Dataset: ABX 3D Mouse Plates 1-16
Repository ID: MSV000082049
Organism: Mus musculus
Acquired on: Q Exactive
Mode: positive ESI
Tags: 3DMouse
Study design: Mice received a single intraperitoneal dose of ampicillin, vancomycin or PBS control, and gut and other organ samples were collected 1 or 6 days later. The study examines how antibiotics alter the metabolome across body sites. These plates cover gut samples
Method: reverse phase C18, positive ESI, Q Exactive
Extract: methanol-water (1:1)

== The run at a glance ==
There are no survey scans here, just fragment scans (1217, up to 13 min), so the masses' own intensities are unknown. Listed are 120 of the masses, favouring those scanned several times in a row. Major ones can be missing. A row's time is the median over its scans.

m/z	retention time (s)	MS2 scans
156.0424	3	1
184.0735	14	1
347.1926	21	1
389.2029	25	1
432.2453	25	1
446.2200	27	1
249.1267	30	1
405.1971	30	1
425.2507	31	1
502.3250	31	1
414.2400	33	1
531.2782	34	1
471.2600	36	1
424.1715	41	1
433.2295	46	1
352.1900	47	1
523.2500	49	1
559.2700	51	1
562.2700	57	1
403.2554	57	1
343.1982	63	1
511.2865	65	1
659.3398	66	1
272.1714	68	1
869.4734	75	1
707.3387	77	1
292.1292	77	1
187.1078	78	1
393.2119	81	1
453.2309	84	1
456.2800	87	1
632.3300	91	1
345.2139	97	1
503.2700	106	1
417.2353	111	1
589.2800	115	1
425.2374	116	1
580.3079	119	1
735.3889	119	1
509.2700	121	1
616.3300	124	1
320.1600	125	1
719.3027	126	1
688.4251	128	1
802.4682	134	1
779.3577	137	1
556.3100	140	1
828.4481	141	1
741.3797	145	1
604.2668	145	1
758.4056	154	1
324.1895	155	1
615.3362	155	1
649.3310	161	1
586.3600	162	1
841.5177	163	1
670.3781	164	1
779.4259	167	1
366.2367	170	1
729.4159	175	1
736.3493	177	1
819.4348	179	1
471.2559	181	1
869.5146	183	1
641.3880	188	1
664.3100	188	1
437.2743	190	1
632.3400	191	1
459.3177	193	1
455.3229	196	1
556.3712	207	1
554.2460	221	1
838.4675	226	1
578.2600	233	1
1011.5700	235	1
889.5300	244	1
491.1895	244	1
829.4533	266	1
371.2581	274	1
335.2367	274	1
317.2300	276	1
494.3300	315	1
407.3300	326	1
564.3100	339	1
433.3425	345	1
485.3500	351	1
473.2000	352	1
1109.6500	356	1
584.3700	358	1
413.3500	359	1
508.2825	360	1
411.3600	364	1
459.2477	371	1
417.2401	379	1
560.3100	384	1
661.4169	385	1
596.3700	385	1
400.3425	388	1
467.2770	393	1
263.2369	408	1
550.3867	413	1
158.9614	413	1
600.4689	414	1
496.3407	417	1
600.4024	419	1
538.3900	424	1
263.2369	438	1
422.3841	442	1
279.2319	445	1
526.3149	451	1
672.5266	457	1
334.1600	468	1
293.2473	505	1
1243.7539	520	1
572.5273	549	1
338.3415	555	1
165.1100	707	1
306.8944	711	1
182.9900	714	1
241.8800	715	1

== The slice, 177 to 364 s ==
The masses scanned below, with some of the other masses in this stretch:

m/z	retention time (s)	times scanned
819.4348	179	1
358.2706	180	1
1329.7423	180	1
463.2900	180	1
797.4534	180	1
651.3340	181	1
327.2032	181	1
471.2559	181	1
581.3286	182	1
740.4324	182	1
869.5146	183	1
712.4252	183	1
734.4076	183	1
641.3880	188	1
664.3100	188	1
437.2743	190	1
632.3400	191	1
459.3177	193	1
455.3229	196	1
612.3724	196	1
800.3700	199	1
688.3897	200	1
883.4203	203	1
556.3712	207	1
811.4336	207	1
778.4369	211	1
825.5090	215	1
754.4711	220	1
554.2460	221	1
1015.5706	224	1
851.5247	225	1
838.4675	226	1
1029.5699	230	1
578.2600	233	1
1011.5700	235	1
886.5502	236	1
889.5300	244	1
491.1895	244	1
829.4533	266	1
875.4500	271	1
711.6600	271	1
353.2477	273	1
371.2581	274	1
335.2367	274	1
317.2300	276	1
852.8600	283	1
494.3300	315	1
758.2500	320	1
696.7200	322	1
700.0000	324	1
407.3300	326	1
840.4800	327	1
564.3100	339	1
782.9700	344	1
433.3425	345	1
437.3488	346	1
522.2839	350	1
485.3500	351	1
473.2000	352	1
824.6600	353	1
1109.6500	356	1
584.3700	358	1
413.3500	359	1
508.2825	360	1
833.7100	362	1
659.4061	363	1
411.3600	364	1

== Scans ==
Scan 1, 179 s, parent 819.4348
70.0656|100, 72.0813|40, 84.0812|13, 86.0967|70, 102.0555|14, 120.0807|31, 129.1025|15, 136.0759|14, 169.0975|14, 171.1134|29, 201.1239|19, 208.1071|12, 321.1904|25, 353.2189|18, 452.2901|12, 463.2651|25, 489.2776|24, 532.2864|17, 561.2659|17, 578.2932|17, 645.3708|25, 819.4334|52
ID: C35H60N10NaO11+; most likely C35H60N10O11 as [M+Na]+. No structure assigned. Another ion of the same compound would help confirm this. Confidence 0.72.
Peak assignments: 70.0656 C4H8N+ | 72.0813 C4H10N+ | 84.0812 C5H10N+ | 86.0967 C5H12N+ | 102.0555 C4H8NO2+ | 120.0807 C8H10N+ | 136.0759 C8H10NO+ | 169.0975 C8H13N2O2+ | 171.1134 C8H15N2O2+ | 201.1239 C9H17N2O3+ | 819.4334 C35H60N10NaO11+ (precursor)

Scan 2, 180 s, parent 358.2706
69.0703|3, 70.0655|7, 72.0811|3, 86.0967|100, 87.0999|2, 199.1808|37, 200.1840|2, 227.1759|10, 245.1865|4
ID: C18H36N3O4+; most likely C18H35N3O4 as [M+H]+. No structure assigned. Confidence 0.99.
Peak assignments: 70.0655 C4H8N+ | 86.0967 C5H12N+ | 199.1808 C11H23N2O+ | 227.1759 C12H23N2O2+
Structure candidates for C18H35N3O4 [M+H]+, most likely first: Leu-leu-leu, CC(C)CC(N)C(=O)NC(CC(C)C)C(=O)NC(CC(C)C)C(=O)O (0.15) | Ile-Ile-Ile, CCC(C)C(N)C(=O)NC(C(=O)NC(C(=O)O)C(C)CC)C(C)CC (0.04) | other (0.81)

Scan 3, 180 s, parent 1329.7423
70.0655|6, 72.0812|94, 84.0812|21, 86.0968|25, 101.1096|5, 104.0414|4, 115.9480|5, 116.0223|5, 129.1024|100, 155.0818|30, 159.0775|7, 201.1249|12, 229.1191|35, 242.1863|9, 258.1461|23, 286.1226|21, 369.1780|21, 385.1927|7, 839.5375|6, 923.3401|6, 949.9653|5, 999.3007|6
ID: Low-mass fragments fit 155.0818 C7H11N2O2+, 86.0968 C5H12N+, 84.0812 C5H10N+, 72.0812 C4H10N+, 70.0655 C4H8N+.

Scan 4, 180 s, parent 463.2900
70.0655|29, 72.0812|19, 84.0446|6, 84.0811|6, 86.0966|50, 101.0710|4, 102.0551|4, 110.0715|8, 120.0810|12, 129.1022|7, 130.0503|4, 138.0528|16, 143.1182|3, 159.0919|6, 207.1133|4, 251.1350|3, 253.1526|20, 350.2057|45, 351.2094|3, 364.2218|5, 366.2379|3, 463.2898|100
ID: C22H40N4NaO5+; most likely C22H40N4O5 as [M+Na]+. No structure assigned. Confidence 0.74.
Peak assignments: 70.0655 C4H8N+ | 72.0812 C4H10N+ | 84.0446 C4H6NO+ | 84.0811 C5H10N+ | 86.0966 C5H12N+ | 101.0710 C4H9N2O+ | 102.0551 C4H8NO2+ | 110.0715 C5H8N3+ | 120.0810 C8H10N+ | 130.0503 C5H8NO3+ | 138.0528 C5H9NNaO2+ | 143.1182 C7H15N2O+ | 159.0919 C10H11N2+ | 207.1133 C11H15N2O2+ | 251.1350 C8H19N4O5+ | 253.1526 C11H22N2NaO3+ | 350.2057 C16H29N3NaO4+ | 364.2218 C17H31N3NaO4+ | 463.2898 C22H40N4NaO5+ (precursor)

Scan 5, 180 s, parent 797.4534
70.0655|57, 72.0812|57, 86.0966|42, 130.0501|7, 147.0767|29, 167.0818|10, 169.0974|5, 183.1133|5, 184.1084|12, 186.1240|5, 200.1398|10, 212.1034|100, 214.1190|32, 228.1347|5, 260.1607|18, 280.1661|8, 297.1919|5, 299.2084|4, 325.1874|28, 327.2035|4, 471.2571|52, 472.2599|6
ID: Appears at about the same time as scan 1, and the two masses fit one molecule, C35H60N10O11, as [M+Na]+ there and [M+H]+ here. So this ion is probably C35H61N10O11+.
Peak assignments: 70.0655 C4H8N+ | 72.0812 C4H10N+ | 86.0966 C5H12N+ | 130.0501 C5H8NO3+ | 147.0767 C5H11N2O3+ | 167.0818 C8H11N2O2+ | 169.0974 C8H13N2O2+ | 183.1133 C9H15N2O2+ | 184.1084 C8H14N3O2+ | 186.1240 C8H16N3O2+ | 200.1398 C9H18N3O2+ | 212.1034 C9H14N3O3+ | 214.1190 C9H16N3O3+ | 228.1347 C10H18N3O3+ | 260.1607 C11H22N3O4+ | 280.1661 C14H22N3O3+ | 299.2084 C14H27N4O3+

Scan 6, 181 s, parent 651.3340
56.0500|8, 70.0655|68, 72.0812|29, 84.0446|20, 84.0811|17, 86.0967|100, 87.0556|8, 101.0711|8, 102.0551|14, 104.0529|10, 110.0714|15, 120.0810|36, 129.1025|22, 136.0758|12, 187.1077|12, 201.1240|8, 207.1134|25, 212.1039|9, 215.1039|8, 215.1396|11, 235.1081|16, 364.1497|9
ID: Tentative composition C30H47N6O10+. Another ion of the same compound would help confirm this. Confidence 0.56.
Peak assignments: 56.0500 C3H6N+ | 70.0655 C4H8N+ | 72.0812 C4H10N+ | 84.0446 C4H6NO+ | 84.0811 C5H10N+ | 86.0967 C5H12N+ | 87.0556 C3H7N2O+ | 101.0711 C4H9N2O+ | 102.0551 C4H8NO2+ | 110.0714 C5H8N3+ | 120.0810 C8H10N+ | 136.0758 C8H10NO+ | 187.1077 C8H15N2O3+ | 201.1240 C9H17N2O3+ | 207.1134 C11H15N2O2+ | 212.1039 C9H14N3O3+ | 215.1396 C10H19N2O3+ | 235.1081 C12H15N2O3+

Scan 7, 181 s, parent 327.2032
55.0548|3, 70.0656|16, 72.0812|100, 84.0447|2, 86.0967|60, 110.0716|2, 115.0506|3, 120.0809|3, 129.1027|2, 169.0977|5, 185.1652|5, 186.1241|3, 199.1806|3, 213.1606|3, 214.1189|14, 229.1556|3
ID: The ion is C15H27N4O4+. Confidence 0.99.
Peak assignments: 70.0656 C4H8N+ | 72.0812 C4H10N+ | 86.0967 C5H12N+ | 169.0977 C8H13N2O2+ | 185.1652 C10H21N2O+ | 214.1189 C9H16N3O3+

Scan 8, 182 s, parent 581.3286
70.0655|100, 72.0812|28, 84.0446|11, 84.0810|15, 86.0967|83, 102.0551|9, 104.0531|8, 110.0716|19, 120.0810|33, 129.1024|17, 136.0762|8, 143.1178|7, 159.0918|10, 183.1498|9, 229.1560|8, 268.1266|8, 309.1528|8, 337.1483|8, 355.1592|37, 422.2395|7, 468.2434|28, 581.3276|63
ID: Tentative composition C25H46N6NaO8+. Another ion of the same compound would help confirm this. Confidence 0.71.
Peak assignments: 70.0655 C4H8N+ | 72.0812 C4H10N+ | 84.0446 C4H6NO+ | 84.0810 C5H10N+ | 86.0967 C5H12N+ | 102.0551 C4H8NO2+ | 110.0716 C5H8N3+ | 120.0810 C8H10N+ | 136.0762 C8H10NO+ | 143.1178 C7H15N2O+ | 159.0918 C10H11N2+ | 183.1498 C10H19N2O+ | 229.1560 C14H22NaO+ | 355.1592 C13H24N4NaO6+ | 468.2434 C19H35N5NaO7+ | 581.3276 C25H46N6NaO8+ (precursor)

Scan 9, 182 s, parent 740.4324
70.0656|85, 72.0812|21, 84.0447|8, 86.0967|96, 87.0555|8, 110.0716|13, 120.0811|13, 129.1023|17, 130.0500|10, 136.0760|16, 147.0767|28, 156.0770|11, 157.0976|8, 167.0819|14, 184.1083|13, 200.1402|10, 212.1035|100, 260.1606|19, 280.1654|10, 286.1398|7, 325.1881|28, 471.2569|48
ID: Low-mass fragments fit 167.0819 C8H11N2O2+, 157.0976 C7H13N2O2+, 156.0770 C6H10N3O2+, 147.0767 C5H11N2O3+, 136.0760 C8H10NO+, 130.0500 C5H8NO3+, 120.0811 C8H10N+, 110.0716 C5H8N3+, 87.0555 C3H7N2O+, 86.0967 C5H12N+, 84.0447 C4H6NO+, 72.0812 C4H10N+, 70.0656 C4H8N+.

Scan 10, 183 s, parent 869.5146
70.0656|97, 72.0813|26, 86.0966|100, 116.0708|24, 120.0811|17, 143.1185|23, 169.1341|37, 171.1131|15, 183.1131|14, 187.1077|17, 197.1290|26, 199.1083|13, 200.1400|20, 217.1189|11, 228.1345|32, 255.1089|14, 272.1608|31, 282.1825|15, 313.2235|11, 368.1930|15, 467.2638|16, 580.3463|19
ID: Low-mass fragments fit 171.1131 C8H15N2O2+, 169.1341 C9H17N2O+, 143.1185 C7H15N2O+, 120.0811 C8H10N+, 116.0708 C5H10NO2+, 86.0966 C5H12N+, 72.0813 C4H10N+, 70.0656 C4H8N+.

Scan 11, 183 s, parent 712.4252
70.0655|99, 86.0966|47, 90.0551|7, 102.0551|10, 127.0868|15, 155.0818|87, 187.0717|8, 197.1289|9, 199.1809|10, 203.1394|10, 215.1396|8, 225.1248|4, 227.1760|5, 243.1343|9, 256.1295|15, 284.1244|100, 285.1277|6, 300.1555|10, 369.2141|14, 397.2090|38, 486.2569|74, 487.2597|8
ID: C33H58N7O10+; most likely C33H57N7O10 as [M+H]+. No structure assigned. Confidence 0.86.
Peak assignments: 70.0655 C4H8N+ | 86.0966 C5H12N+ | 90.0551 C3H8NO2+ | 102.0551 C4H8NO2+ | 127.0868 C6H11N2O+ | 155.0818 C7H11N2O2+ | 187.0717 C7H11N2O4+ | 197.1289 C10H17N2O2+ | 199.1809 C11H23N2O+ | 203.1394 C9H19N2O3+ | 215.1396 C10H19N2O3+ | 227.1760 C12H23N2O2+ | 243.1343 C11H19N2O4+ | 256.1295 C11H18N3O4+ | 284.1244 C12H18N3O5+ | 300.1555 C13H22N3O5+ | 369.2141 C17H29N4O5+ | 486.2569 C21H36N5O8+

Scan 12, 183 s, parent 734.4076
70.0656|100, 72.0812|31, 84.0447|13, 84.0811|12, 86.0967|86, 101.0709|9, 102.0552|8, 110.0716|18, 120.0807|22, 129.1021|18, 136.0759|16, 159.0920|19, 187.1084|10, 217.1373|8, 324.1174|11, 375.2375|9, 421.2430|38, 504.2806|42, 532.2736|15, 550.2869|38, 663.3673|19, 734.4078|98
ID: Elutes with scan 11, and together they fit one molecule, C33H57N7O10, as [M+H]+ there and [M+Na]+ here. So this ion is probably C33H57N7NaO10+.
Peak assignments: 70.0656 C4H8N+ | 72.0812 C4H10N+ | 84.0447 C4H6NO+ | 84.0811 C5H10N+ | 86.0967 C5H12N+ | 101.0709 C4H9N2O+ | 102.0552 C4H8NO2+ | 110.0716 C5H8N3+ | 120.0807 C8H10N+ | 136.0759 C8H10NO+ | 159.0920 C10H11N2+ | 187.1084 C8H15N2O3+ | 663.3673 C30H52N6NaO9+ | 734.4078 C33H57N7NaO10+ (precursor)

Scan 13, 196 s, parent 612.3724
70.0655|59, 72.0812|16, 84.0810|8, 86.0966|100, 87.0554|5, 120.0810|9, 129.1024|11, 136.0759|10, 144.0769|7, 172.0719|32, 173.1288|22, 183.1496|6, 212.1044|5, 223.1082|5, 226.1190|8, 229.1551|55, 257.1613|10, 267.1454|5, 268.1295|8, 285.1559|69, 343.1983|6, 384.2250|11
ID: C28H50N7O8+; most likely C28H49N7O8 as [M+H]+. No structure assigned. Confidence 0.96.
Peak assignments: 70.0655 C4H8N+ | 72.0812 C4H10N+ | 84.0810 C5H10N+ | 86.0966 C5H12N+ | 87.0554 C3H7N2O+ | 120.0810 C8H10N+ | 136.0759 C8H10NO+ | 144.0769 C5H10N3O2+ | 172.0719 C6H10N3O3+ | 173.1288 C8H17N2O2+ | 183.1496 C10H19N2O+ | 223.1082 C11H15N2O3+ | 226.1190 C10H16N3O3+ | 229.1551 C11H21N2O3+ | 257.1613 C11H21N4O3+ | 267.1454 C12H19N4O3+ | 268.1295 C12H18N3O4+ | 343.1983 C15H27N4O5+ | 384.2250 C17H30N5O5+

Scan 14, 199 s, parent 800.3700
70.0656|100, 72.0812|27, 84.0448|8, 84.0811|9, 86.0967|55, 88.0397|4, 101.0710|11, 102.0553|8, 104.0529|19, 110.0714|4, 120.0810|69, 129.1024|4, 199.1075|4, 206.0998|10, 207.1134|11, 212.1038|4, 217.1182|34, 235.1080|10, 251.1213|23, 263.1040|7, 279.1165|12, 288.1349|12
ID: Tentative composition C38H54N7O10S+. Confidence 0.88.
Peak assignments: 70.0656 C4H8N+ | 72.0812 C4H10N+ | 84.0448 C4H6NO+ | 84.0811 C5H10N+ | 86.0967 C5H12N+ | 101.0710 C4H9N2O+ | 102.0553 C4H8NO2+ | 104.0529 C4H10NS+ | 120.0810 C8H10N+ | 199.1075 C9H15N2O3+ | 207.1134 C11H15N2O2+ | 212.1038 C9H14N3O3+ | 217.1182 C9H17N2O4+ | 235.1080 C12H15N2O3+ | 251.1213 C13H19N2OS+

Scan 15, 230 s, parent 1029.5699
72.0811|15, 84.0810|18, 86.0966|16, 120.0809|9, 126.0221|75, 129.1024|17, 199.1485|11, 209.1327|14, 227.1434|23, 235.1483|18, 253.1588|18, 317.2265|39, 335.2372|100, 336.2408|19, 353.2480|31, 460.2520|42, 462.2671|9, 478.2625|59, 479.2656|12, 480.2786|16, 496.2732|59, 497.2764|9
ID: Tentative composition C52H87N2O14S2+. The selected precursor is its M+2 isotope peak. Confidence 0.79.

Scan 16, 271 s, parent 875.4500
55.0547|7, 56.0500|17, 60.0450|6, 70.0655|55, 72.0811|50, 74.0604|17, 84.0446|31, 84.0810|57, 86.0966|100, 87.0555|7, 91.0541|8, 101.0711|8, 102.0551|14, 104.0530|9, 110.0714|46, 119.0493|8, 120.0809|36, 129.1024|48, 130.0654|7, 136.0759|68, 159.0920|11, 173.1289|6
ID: Low-mass fragments fit 173.1289 C8H17N2O2+, 159.0920 C10H11N2+, 136.0759 C8H10NO+, 130.0654 C9H8N+, 120.0809 C8H10N+, 110.0714 C5H8N3+, 102.0551 C4H8NO2+, 101.0711 C4H9N2O+, 91.0541 C7H7+, 87.0555 C3H7N2O+, 86.0966 C5H12N+, 84.0810 C5H10N+, 84.0446 C4H6NO+, 74.0604 C3H8NO+, 72.0811 C4H10N+, 70.0655 C4H8N+, 60.0450 C2H6NO+, 56.0500 C3H6N+, 55.0547 C4H7+.

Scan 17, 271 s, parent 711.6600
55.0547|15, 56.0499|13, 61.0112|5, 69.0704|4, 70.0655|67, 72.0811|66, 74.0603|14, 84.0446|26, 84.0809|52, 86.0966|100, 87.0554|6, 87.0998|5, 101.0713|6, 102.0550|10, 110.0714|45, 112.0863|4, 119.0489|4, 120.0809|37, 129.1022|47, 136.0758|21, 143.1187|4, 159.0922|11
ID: Low-mass fragments fit 159.0922 C10H11N2+, 136.0758 C8H10NO+, 120.0809 C8H10N+, 110.0714 C5H8N3+, 102.0550 C4H8NO2+, 101.0713 C4H9N2O+, 87.0554 C3H7N2O+, 86.0966 C5H12N+, 84.0809 C5H10N+, 84.0446 C4H6NO+, 74.0603 C3H8NO+, 72.0811 C4H10N+, 70.0655 C4H8N+, 56.0499 C3H6N+, 55.0547 C4H7+. Candidate ion formulas, none certain: C43H87N2O5+, score 0.37.

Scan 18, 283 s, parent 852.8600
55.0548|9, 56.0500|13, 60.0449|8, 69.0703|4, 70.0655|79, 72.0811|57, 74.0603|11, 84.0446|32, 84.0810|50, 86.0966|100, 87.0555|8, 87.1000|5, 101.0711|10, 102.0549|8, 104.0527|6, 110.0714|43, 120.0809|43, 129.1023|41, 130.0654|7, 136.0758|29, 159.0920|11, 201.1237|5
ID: Low-mass fragments fit 159.0920 C10H11N2+, 136.0758 C8H10NO+, 130.0654 C9H8N+, 120.0809 C8H10N+, 110.0714 C5H8N3+, 102.0549 C4H8NO2+, 101.0711 C4H9N2O+, 87.0555 C3H7N2O+, 86.0966 C5H12N+, 84.0810 C5H10N+, 84.0446 C4H6NO+, 74.0603 C3H8NO+, 72.0811 C4H10N+, 70.0655 C4H8N+, 60.0449 C2H6NO+, 56.0500 C3H6N+, 55.0548 C4H7+.

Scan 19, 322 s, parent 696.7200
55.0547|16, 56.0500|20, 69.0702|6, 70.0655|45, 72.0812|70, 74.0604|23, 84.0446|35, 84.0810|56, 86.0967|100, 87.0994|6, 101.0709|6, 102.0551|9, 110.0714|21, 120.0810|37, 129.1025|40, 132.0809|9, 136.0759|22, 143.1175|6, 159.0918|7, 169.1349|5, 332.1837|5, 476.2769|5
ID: Low-mass fragments fit 159.0918 C10H11N2+, 136.0759 C8H10NO+, 132.0809 C9H10N+, 120.0810 C8H10N+, 110.0714 C5H8N3+, 102.0551 C4H8NO2+, 101.0709 C4H9N2O+, 86.0967 C5H12N+, 84.0810 C5H10N+, 84.0446 C4H6NO+, 74.0604 C3H8NO+, 72.0812 C4H10N+, 70.0655 C4H8N+, 69.0702 C5H9+, 56.0500 C3H6N+, 55.0547 C4H7+. Candidate ion formulas, none certain: C45H94NO3+, score 0.15.

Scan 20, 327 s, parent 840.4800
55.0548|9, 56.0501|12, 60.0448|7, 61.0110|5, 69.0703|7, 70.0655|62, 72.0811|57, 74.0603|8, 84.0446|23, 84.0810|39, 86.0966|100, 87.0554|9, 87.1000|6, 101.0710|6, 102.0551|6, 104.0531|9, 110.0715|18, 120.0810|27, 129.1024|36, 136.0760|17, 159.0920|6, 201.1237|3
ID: Low-mass fragments fit 159.0920 C10H11N2+, 136.0760 C8H10NO+, 120.0810 C8H10N+, 110.0715 C5H8N3+, 102.0551 C4H8NO2+, 101.0710 C4H9N2O+, 87.0554 C3H7N2O+, 86.0966 C5H12N+, 84.0810 C5H10N+, 84.0446 C4H6NO+, 74.0603 C3H8NO+, 72.0811 C4H10N+, 70.0655 C4H8N+, 69.0703 C5H9+, 60.0448 C2H6NO+, 56.0501 C3H6N+, 55.0548 C4H7+.

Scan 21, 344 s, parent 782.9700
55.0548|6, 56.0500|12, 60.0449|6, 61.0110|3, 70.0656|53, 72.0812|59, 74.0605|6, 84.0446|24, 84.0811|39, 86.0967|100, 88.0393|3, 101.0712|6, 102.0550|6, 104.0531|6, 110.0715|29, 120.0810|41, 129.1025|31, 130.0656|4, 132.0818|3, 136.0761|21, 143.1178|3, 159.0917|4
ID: Low-mass fragments fit 136.0761 C8H10NO+, 120.0810 C8H10N+, 110.0715 C5H8N3+, 102.0550 C4H8NO2+, 101.0712 C4H9N2O+, 86.0967 C5H12N+, 84.0811 C5H10N+, 84.0446 C4H6NO+, 74.0605 C3H8NO+, 72.0812 C4H10N+, 70.0656 C4H8N+, 60.0449 C2H6NO+, 56.0500 C3H6N+, 55.0548 C4H7+.

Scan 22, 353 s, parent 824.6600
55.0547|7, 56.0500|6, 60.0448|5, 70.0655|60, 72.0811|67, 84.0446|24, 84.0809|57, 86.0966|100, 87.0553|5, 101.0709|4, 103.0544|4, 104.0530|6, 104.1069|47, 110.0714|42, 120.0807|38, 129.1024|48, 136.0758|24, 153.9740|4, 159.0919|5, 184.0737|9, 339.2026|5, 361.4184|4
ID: Low-mass fragments fit 136.0758 C8H10NO+, 120.0807 C8H10N+, 110.0714 C5H8N3+, 104.1069 C5H14NO+, 86.0966 C5H12N+, 84.0809 C5H10N+, 84.0446 C4H6NO+, 72.0811 C4H10N+, 70.0655 C4H8N+, 56.0500 C3H6N+, 55.0547 C4H7+.

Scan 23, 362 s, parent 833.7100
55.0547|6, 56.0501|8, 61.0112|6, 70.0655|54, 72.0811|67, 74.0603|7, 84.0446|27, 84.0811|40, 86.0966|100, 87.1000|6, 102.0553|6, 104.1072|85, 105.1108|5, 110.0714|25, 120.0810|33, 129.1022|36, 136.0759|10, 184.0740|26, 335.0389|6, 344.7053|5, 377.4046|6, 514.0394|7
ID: Low-mass fragments fit 136.0759 C8H10NO+, 120.0810 C8H10N+, 110.0714 C5H8N3+, 104.1072 C5H14NO+, 102.0553 C4H8NO2+, 86.0966 C5H12N+, 84.0811 C5H10N+, 84.0446 C4H6NO+, 74.0603 C3H8NO+, 72.0811 C4H10N+, 70.0655 C4H8N+, 56.0501 C3H6N+, 55.0547 C4H7+.

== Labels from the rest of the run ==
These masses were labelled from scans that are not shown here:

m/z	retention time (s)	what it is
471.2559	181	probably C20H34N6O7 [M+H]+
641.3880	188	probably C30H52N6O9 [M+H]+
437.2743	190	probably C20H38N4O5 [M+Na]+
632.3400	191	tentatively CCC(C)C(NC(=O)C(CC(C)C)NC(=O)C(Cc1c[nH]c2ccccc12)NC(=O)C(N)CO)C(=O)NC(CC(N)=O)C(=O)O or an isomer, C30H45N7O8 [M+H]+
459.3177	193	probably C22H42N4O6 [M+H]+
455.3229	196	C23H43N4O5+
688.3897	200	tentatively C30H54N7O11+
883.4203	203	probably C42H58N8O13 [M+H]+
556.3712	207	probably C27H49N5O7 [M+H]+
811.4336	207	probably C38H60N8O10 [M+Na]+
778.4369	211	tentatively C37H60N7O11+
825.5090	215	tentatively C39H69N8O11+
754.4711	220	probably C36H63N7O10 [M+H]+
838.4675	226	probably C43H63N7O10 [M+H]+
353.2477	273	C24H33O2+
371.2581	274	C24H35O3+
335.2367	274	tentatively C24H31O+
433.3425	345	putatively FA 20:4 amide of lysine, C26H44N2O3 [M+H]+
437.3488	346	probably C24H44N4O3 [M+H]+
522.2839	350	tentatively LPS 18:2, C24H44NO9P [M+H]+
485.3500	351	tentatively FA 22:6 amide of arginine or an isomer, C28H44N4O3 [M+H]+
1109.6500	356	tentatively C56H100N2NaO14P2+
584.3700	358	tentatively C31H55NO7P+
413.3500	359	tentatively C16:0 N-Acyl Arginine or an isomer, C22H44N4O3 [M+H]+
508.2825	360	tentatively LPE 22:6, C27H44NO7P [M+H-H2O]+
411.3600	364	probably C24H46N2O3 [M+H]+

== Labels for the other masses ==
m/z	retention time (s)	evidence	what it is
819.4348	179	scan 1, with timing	probably [M+Na]+ of the molecule that gives 797.4534 (C35H60N10O11)
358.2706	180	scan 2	probably C18H35N3O4 [M+H]+
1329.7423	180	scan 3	unassigned
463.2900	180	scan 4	probably C22H40N4O5 [M+Na]+
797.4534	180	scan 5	probably C35H60N10O11 [M+H]+
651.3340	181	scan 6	tentatively C30H47N6O10+
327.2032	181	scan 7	C15H27N4O4+
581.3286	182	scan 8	tentatively C25H46N6NaO8+
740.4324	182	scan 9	unassigned
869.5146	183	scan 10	unassigned
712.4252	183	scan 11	probably C33H57N7O10 [M+H]+
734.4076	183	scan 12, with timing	probably [M+Na]+ of the molecule that gives 712.4252 (C33H57N7O10)
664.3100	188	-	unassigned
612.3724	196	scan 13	probably C28H49N7O8 [M+H]+
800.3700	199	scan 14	tentatively C38H54N7O10S+
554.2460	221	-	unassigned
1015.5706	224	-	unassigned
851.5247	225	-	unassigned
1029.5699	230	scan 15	perhaps an isotope peak of C52H87N2O14S2+
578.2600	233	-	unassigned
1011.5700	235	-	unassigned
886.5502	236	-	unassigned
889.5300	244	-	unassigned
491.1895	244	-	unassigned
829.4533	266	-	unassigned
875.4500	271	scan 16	unassigned
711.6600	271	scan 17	unassigned
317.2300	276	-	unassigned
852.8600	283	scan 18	unassigned
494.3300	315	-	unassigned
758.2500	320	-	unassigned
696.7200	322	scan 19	unassigned
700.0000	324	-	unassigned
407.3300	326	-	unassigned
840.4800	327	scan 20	unassigned
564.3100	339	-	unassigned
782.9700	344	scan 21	unassigned
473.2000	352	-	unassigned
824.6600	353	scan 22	unassigned
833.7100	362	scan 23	unassigned
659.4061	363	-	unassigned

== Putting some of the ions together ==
- At 180 s, 2 masses probably come from one molecule, C35H60N10O11: 797.4534 [M+H]+ and 819.4348 [M+Na]+.
- At 183 s, 2 masses probably come from one molecule, C33H57N7O10: 712.4252 [M+H]+ and 734.4076 [M+Na]+.